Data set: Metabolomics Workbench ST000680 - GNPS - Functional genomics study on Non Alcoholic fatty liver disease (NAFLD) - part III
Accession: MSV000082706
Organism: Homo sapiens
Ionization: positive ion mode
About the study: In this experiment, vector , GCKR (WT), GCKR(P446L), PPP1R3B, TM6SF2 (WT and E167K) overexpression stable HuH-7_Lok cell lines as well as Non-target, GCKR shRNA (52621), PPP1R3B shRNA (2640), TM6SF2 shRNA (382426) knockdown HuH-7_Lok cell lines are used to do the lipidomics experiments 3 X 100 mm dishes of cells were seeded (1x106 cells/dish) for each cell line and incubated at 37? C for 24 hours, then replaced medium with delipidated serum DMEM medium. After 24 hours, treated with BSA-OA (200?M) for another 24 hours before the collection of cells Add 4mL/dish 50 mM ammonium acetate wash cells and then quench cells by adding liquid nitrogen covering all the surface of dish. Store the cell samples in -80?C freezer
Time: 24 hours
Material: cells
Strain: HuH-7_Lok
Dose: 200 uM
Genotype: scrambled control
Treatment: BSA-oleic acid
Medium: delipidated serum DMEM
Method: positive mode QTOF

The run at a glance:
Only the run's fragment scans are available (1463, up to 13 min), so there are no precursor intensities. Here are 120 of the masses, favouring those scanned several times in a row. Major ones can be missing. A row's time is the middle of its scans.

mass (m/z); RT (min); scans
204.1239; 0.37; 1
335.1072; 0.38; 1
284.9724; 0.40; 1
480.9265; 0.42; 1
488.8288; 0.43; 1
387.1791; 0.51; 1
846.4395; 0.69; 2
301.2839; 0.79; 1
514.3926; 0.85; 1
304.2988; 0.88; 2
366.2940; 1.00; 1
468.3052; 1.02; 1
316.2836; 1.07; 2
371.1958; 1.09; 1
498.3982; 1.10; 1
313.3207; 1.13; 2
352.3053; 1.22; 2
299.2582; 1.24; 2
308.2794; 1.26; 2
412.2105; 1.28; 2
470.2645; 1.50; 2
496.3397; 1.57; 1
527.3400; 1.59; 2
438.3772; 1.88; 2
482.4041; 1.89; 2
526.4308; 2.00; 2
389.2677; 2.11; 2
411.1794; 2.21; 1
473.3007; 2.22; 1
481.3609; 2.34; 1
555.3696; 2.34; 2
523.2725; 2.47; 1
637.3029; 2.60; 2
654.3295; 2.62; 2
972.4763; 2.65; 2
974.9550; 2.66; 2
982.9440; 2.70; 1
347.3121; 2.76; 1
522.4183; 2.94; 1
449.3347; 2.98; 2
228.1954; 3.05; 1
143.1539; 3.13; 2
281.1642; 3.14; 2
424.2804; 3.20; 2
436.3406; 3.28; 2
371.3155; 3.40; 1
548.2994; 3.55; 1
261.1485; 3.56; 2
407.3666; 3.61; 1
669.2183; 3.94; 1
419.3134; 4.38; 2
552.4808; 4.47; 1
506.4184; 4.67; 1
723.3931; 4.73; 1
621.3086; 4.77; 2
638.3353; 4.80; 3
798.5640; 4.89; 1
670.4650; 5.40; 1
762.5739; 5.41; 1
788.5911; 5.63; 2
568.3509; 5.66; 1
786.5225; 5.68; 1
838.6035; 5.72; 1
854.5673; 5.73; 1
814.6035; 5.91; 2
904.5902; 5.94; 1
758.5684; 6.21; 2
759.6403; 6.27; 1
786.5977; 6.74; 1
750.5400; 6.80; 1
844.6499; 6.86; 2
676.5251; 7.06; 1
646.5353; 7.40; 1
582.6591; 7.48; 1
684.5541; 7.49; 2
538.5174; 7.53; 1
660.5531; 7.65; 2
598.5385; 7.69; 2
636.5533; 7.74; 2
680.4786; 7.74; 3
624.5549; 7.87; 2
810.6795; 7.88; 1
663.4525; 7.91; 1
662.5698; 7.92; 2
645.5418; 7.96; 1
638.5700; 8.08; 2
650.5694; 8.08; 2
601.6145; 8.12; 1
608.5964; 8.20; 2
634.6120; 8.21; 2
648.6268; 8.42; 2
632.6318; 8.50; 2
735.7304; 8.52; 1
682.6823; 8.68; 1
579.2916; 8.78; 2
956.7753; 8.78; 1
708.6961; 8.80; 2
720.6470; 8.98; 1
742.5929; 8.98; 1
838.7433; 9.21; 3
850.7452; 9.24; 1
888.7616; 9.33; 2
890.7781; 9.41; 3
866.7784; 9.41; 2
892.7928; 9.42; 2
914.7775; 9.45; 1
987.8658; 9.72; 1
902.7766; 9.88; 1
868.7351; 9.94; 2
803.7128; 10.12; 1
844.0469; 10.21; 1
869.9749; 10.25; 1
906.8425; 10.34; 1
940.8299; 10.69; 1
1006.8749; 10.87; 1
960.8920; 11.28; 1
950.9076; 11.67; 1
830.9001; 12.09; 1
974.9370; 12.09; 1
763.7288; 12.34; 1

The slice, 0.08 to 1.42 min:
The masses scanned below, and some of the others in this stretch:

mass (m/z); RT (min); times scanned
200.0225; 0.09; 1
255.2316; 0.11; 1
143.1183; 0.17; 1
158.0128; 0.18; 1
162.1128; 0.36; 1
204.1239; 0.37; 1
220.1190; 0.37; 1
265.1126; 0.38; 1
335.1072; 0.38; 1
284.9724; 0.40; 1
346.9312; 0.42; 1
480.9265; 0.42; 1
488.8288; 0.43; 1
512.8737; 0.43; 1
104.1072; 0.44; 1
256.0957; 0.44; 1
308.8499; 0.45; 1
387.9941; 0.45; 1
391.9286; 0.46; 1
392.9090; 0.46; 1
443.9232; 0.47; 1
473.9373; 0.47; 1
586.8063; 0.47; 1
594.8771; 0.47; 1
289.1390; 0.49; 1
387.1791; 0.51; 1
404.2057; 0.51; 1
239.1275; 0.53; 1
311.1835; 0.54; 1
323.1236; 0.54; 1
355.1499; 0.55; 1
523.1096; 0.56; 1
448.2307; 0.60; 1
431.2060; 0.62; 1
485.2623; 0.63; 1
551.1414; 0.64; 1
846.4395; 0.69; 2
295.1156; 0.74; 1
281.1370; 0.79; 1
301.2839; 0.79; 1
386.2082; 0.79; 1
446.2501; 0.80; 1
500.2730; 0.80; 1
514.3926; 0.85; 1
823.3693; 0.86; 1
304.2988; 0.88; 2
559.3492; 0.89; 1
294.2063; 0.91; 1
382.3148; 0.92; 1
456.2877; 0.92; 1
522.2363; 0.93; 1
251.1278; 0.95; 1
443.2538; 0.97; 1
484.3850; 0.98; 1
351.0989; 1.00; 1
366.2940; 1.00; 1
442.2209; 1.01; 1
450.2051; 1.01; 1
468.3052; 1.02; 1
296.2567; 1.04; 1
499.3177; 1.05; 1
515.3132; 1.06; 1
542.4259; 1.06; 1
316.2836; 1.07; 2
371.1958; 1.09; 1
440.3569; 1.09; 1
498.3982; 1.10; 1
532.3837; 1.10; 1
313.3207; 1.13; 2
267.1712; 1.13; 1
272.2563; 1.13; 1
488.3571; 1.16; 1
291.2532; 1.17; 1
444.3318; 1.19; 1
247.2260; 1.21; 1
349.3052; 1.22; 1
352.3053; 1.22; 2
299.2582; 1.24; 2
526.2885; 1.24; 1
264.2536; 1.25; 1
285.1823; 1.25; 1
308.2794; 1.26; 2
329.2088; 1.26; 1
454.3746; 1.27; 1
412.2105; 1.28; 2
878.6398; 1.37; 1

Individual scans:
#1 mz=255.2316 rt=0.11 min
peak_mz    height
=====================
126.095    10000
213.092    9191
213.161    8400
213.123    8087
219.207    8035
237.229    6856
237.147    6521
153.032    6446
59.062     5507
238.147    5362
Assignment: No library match. No formula scored well.

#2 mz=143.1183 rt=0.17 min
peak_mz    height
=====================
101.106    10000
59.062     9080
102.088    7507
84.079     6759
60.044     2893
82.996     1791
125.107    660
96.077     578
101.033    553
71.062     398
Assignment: Tentative composition C7H15N2O+. This spectrum alone may not be enough to confirm it.

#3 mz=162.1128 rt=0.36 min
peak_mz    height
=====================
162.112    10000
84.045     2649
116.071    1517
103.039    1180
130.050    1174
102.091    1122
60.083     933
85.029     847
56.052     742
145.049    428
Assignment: The ion is C7H16NO3+. (p = 1.00).
Peaks: 84.045 C4H6NO+ | 85.029 C4H5O2+ | 102.091 C5H12NO+ (C2H4O2 lost) | 103.039 C4H7O3+ (C3H9N lost) | 116.071 C5H10NO2+ (C2H6O lost) | 162.112 precursor

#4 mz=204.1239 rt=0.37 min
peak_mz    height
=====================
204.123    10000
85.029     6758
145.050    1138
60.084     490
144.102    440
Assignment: [M+H]+ of Acetylcarnitine (C9H17NO4); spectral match. CC(=O)OC(CC(=O)[O-])C[N+](C)(C)C In shorthand, CAR 2:0. Isomers are not excluded.
Peaks: 144.102 C7H14NO2+ (C2H4O2 lost) | 145.050 C6H9O4+ (C3H9N lost) | 204.123 precursor

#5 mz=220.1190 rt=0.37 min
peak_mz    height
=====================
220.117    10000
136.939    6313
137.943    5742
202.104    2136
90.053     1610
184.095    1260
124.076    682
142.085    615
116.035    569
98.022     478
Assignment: The ion is C9H18NO5+.

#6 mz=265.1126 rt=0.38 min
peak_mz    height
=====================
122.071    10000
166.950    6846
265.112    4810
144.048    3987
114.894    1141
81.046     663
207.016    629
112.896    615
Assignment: The ion is C12H17N4OS+. (p = 1.00).
Peaks: 81.046 C4H5N2+ (C8H12N2OS lost) | 122.071 C6H8N3+ (C6H9NOS lost) | 144.048 C6H10NOS+ (C6H7N3 lost) | 265.112 precursor

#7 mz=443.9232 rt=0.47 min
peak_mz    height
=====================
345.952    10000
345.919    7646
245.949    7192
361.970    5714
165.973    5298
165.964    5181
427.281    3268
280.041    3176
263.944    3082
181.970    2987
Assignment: Reads as inorganic or metal-containing ion. (p = 0.65)

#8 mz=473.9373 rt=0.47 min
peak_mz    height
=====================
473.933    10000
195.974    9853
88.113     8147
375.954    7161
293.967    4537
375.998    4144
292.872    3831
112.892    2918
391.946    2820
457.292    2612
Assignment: Reads as inorganic or metal-containing ion. (p = 0.65)

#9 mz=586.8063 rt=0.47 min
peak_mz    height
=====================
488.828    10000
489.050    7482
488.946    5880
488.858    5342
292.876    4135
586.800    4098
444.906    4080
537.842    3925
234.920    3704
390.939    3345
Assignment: Reads as inorganic or metal-containing ion. (p = 0.65)

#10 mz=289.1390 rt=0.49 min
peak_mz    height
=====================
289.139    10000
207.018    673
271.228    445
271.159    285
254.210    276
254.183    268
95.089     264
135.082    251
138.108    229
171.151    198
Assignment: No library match. No formula scored well.

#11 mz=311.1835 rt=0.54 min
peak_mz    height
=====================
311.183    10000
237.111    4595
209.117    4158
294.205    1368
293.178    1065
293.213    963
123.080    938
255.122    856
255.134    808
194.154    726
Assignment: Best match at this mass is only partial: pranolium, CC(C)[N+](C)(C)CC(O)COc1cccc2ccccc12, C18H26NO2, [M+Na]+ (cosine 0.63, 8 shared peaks). No formula scored well. Losses from the precursor: C4H8 to 255.122.

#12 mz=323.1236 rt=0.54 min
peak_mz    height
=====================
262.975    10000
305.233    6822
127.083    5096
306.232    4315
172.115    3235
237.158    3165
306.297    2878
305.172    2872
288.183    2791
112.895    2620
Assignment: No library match. No formula scored well.

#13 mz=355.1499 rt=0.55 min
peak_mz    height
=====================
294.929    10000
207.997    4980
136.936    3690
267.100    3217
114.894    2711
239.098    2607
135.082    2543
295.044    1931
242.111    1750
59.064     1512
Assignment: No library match. No formula scored well.

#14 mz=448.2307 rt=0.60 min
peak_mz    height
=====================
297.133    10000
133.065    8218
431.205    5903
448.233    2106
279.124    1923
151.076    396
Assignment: Likely formula C24H30O7 ([M+NH4]+, ion C24H34NO7+). (p = 0.97).
Peaks: 133.065 C9H9O+ | 279.124 C15H19O5+ (C9H15NO2 lost) | 297.133 C15H21O6+ (C9H13NO lost) | 431.205 C24H31O7+ (NH3 lost) | 448.233 precursor

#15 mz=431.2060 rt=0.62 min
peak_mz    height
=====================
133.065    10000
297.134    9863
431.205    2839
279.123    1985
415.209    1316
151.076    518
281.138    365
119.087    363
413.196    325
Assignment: Likely formula C24H30O7 ([M+H]+, ion C24H31O7+). (p = 0.97).
Peaks: 133.065 C9H9O+ | 151.076 C9H11O2+ | 279.123 C15H19O5+ (C9H12O2 lost) | 297.134 C15H21O6+ (C9H10O lost) | 431.205 precursor

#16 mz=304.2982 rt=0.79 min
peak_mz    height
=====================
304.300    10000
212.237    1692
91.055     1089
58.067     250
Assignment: [M]+ of C21H38N: Benzododecinium, CCCCCCCCCCCC[N+](C)(C)Cc1ccccc1, or an isomer much like it. (p = 0.95). Likely class: Benzene and substituted derivatives.
Peaks: 91.055 C7H7+ | 212.237 C14H30N+ (C7H8 lost) | 304.300 precursor

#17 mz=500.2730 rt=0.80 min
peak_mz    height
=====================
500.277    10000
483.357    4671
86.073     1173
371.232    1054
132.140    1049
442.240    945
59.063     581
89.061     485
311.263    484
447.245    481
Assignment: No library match. No formula scored well. Losses from the precursor: C5H7NO3 to 371.232.

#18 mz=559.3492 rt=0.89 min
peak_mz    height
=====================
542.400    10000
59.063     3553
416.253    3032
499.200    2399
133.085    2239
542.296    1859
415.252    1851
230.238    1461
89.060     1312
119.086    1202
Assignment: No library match. No formula scored well. Low-mass fragments fit 119.086 C9H11+, 89.060 C4H9O2+.

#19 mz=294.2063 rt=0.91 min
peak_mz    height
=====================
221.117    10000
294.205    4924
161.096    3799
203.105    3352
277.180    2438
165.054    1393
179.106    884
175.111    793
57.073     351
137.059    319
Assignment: The ion is C17H28NO3+. (p = 1.00). Likely class: Benzene and substituted derivatives.
Peaks: 161.096 C11H13O+ (C6H15NO2 lost) | 165.054 C9H9O3+ (C8H19N lost) | 179.106 C11H15O2+ (C6H13NO lost) | 221.117 C13H17O3+ (C4H11N lost) | 277.180 C17H25O3+ (NH3 lost) | 294.205 precursor

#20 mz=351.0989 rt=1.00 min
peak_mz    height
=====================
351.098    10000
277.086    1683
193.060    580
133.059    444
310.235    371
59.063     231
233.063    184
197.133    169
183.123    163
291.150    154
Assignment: Tentative composition C19H20KO4+. This ion alone may not settle the call.

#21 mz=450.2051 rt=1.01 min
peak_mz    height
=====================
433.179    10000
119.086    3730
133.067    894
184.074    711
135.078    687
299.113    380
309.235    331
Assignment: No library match. No formula scored well. Losses from the precursor: NH3 to 433.179. Low-mass fragments fit 119.086 C9H11+.

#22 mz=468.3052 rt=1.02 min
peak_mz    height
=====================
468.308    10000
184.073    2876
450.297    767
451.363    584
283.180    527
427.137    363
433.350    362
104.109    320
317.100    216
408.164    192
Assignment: The ion is C22H47NO7P+. This scan alone may not settle the call. (p = 0.93).
Peaks: 184.073 C5H15NO4P+ | 450.297 C22H45NO6P+ (H2O lost) | 468.308 precursor

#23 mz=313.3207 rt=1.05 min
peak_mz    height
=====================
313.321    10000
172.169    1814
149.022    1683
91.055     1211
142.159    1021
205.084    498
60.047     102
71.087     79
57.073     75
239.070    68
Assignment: Likely formula C19H40N2O ([M+H]+, ion C19H41N2O+).

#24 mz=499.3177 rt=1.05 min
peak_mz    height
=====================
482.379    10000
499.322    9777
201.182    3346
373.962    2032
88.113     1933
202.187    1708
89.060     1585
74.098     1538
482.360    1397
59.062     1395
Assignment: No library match. No formula scored well. Low-mass fragments fit 89.060 C4H9O2+. Possible markers: 89.060 (polyethylene glycol unit).

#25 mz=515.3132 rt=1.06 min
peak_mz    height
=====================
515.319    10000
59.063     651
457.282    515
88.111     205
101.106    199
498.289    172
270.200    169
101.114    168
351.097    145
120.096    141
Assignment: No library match. No formula scored well. Losses from the precursor: NH3 to 498.289. Low-mass fragments fit 88.111 C5H14N+.

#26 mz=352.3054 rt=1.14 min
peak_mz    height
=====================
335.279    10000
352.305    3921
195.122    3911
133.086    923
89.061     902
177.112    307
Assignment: Likely formula C18H38O5 ([M+NH4]+, ion C18H42NO5+). (p = 0.92).
Peaks: 195.122 C8H19O5+ (C10H23N lost) | 335.279 C18H39O5+ (NH3 lost) | 352.305 precursor
Ranked candidates for C18H38O5 [M+NH4]+: 2-[2-[2-(2-decoxyethoxy)ethoxy]ethoxy]ethanol, CCCCCCCCCCOCCOCCOCCOCCO (0.49) | 2-[2-[2-[2-(8-methylnonoxy)ethoxy]ethoxy]ethoxy]ethanol, CC(C)CCCCCCCOCCOCCOCCOCCO (0.04) | something else (0.47)

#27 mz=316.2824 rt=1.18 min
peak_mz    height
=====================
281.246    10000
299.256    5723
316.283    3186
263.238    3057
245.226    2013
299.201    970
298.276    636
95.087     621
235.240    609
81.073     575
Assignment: Likely formula C18H34O3 ([M+NH4]+, ion C18H38NO3+). (p = 0.97).
Peaks: 245.226 C18H29+ | 263.238 C18H31O+ (2 H2O + NH3 lost) | 281.246 C18H33O2+ (H2O + NH3 lost) | 299.256 C18H35O3+ (NH3 lost) | 316.283 precursor
Ranked candidates for C18H34O3 [M+NH4]+: 10-Oxooctadecanoic acid, CCCCCCCCC(=O)CCCCCCCCC(=O)O (0.19) | FA 18:1+1O, CCCCCCCCC1OC1CCCCCCCC(=O)O (0.13) | 9-Oxooctadecanoic acid, CCCCCCCCCC(=O)CCCCCCCC(=O)O (0.10) | 8-oxo-octadecanoic acid, CCCCCCCCCCC(=O)CCCCCCC(=O)O (0.03) | 12-Oxooctadecanoic acid, CCCCCCC(=O)CCCCCCCCCCC(=O)O (0.03) | something else (0.52)

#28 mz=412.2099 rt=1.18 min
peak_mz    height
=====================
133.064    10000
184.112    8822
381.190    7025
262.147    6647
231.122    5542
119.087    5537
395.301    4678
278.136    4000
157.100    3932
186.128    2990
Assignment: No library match. No formula scored well.

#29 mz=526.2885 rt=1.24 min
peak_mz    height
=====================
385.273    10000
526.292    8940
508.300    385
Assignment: [M+H]+ of LPE 22:6, C27H44NO7P (rule-based lipid annotation). Double-bond position and branching are not determined.
Peaks: 385.273 C25H37O3+ (C2H8NO4P lost) | 526.292 precursor

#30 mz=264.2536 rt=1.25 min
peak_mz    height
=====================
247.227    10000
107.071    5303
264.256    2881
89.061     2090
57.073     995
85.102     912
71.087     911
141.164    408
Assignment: Likely formula C14H30O3 ([M+NH4]+, ion C14H34NO3+). (p = 0.93).
Peaks: 85.102 C6H13+ | 107.071 C4H11O3+ (C10H23N lost) | 141.164 C10H21+ | 247.227 C14H31O3+ (NH3 lost) | 264.256 precursor
Ranked candidates for C14H30O3 [M+NH4]+: 2-(2-decoxyethoxy)ethanol, CCCCCCCCCCOCCOCCO (0.42) | 2-[2-(8-methylnonoxy)ethoxy]ethanol, CC(C)CCCCCCCOCCOCCO (0.05) | 2-[2-(3-methylnonoxy)ethoxy]ethanol, CCCCCCC(C)CCOCCOCCO (0.04) | 2-[2-(7-methylnonoxy)ethoxy]ethanol, CCC(C)CCCCCCOCCOCCO (0.03) | something else (0.46)

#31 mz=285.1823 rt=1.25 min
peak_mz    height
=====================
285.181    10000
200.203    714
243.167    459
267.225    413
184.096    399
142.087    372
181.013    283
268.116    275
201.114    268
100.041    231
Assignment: Elutes with scan 30, and the two masses fit one molecule, C14H30O3, as [M+NH4]+ there and [M+K]+ here. The ion is then C14H30KO3+.

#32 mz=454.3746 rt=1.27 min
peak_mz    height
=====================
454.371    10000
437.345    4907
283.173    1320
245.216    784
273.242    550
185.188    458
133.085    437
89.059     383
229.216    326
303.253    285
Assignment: Likely formula C23H48O7 ([M+NH4]+, ion C23H52NO7+). (p = 0.96). Likely class: Organooxygen compounds.
Peaks: 89.059 C4H9O2+ | 133.085 C6H13O3+ | 229.216 C14H29O2+ | 437.345 C23H49O7+ (NH3 lost) | 454.371 precursor
Ranked candidates for C23H48O7 [M+NH4]+: CCCCCCCCCCCOCCOCCOCCOCCOCCOCCO (0.38) | CCCCCCCCCCOCCOCCOCCOCCOCCOCCOC (0.19) | something else (0.43)

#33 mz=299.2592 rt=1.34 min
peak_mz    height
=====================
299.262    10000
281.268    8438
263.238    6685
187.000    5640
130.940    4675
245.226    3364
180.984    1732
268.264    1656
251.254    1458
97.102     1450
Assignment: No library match. No formula scored well. Losses from the precursor: 2 H2O to 263.238. Low-mass fragments fit 97.102 C7H13+.

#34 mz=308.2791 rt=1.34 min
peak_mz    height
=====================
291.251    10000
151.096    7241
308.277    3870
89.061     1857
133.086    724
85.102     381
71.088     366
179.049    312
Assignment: Tentative composition C16H38NO4+. (p = 0.69).
Peaks: 151.096 C6H15O4+ (C10H23N lost) | 291.251 C16H35O4+ (NH3 lost) | 308.277 precursor
Ranked candidates for C16H34O4 [M+NH4]+: 2-[2-(2-decoxyethoxy)ethoxy]ethanol, CCCCCCCCCCOCCOCCOCCO (0.20) | 2-[2-[2-(3-methylnonoxy)ethoxy]ethoxy]ethanol, CCCCCCC(C)CCOCCOCCOCCO (0.04) | 2-[2-[2-(8-methylnonoxy)ethoxy]ethoxy]ethanol, CC(C)CCCCCCCOCCOCCOCCO (0.04) | 2-[2-[2-(2-methylnonoxy)ethoxy]ethoxy]ethanol, CCCCCCCC(C)COCCOCCOCCO (0.03) | something else (0.69)

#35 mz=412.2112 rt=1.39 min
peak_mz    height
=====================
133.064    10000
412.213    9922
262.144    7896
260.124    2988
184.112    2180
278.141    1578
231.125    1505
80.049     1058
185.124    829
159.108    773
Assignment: Likely formula C24H29NO5 ([M+H]+, ion C24H30NO5+). (p = 0.77).
Peaks: 80.049 C5H6N+ | 133.064 C9H9O+ | 184.112 C13H14N+ | 231.125 C14H17NO2+• | 262.144 C15H20NO3+ (C9H10O2 lost) | 412.213 precursor

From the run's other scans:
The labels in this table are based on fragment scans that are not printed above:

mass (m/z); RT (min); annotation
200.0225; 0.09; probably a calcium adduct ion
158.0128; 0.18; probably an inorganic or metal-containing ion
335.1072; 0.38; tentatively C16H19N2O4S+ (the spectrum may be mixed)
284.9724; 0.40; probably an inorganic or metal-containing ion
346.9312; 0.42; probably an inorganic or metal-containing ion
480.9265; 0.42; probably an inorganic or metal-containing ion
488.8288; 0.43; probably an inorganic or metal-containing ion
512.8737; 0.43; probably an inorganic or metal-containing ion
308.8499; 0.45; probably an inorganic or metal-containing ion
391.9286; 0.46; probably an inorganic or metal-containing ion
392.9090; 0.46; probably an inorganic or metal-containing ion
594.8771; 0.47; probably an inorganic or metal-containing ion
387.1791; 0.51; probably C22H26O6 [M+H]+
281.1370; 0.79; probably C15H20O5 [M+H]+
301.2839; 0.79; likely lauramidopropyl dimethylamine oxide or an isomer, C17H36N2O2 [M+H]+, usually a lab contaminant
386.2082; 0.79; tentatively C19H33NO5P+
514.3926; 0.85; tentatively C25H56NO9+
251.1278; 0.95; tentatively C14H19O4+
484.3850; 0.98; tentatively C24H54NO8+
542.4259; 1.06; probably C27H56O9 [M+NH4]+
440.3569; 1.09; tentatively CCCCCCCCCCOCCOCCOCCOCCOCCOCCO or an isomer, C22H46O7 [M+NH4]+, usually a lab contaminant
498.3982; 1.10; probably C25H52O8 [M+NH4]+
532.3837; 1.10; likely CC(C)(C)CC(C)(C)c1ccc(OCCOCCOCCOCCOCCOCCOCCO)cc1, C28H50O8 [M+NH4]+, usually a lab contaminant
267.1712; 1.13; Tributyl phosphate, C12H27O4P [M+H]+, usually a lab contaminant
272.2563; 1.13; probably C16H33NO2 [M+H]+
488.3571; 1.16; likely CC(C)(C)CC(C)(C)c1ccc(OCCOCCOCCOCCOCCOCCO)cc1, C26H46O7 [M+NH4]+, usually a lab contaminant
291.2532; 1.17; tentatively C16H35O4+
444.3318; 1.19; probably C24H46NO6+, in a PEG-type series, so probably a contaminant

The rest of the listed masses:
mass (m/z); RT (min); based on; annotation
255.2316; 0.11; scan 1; unassigned
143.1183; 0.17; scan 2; tentatively C7H15N2O+
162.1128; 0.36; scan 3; C7H16NO3+
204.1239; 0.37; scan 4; putatively Acetylcarnitine, C9H17NO4 [M+H]+
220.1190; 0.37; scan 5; probably C9H18NO5+
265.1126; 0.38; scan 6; C12H17N4OS+
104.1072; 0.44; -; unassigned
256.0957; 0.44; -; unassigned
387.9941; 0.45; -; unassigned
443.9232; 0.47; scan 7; probably an inorganic or metal-containing ion
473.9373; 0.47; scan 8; probably an inorganic or metal-containing ion
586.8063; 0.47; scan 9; probably an inorganic or metal-containing ion
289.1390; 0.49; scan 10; unassigned
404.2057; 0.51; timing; probably [M+NH4]+ of the molecule that gives 387.1791 (C22H26O6)
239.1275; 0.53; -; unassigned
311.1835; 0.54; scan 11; unassigned
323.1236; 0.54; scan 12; unassigned
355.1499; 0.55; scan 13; unassigned
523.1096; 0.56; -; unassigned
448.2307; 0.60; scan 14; probably C24H30O7 [M+NH4]+
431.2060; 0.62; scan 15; probably C24H30O7 [M+H]+
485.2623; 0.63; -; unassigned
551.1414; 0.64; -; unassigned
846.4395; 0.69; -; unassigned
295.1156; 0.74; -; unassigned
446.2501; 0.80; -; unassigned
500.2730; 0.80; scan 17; unassigned
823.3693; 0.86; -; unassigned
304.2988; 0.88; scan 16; Benzododecinium or an isomer, C21H38N [M]+, usually a lab contaminant
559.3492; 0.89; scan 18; unassigned
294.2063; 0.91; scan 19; C17H28NO3+
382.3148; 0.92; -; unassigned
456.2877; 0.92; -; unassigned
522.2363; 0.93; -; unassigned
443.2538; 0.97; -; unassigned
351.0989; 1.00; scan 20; tentatively C19H20KO4+
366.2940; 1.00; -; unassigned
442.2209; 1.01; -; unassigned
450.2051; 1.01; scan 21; unassigned
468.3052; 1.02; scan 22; probably C22H47NO7P+
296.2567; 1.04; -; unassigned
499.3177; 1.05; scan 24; unassigned
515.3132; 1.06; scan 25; unassigned
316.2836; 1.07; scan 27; probably C18H34O3 [M+NH4]+
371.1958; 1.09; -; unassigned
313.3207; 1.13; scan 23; probably C19H40N2O [M+H]+
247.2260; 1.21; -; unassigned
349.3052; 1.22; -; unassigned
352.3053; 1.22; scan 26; probably C18H38O5 [M+NH4]+, in a PEG-type series, so probably a contaminant
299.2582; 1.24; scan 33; unassigned
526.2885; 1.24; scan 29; LPE 22:6, C27H44NO7P [M+H]+
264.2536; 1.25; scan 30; probably C14H30O3 [M+NH4]+, in a PEG-type series, so probably a contaminant
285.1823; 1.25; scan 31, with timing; probably [M+K]+ of the molecule that gives 264.2536 (C14H30O3), in a PEG-type series, so probably a contaminant
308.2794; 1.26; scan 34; tentatively C16H38NO4+, in a PEG-type series, so probably a contaminant
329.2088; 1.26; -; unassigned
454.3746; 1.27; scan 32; probably C23H48O7 [M+NH4]+
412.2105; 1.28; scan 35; probably C24H29NO5 [M+H]+
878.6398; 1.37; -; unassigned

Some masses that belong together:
- At 0.51 min, 2 masses probably come from one molecule, C22H26O6: 387.1791 [M+H]+ and 404.2057 [M+NH4]+.
- At 1.25 min, 2 masses probably come from one molecule, C14H30O3, in a PEG-type series, so probably a contaminant: 264.2536 [M+NH4]+ and 285.1823 [M+K]+.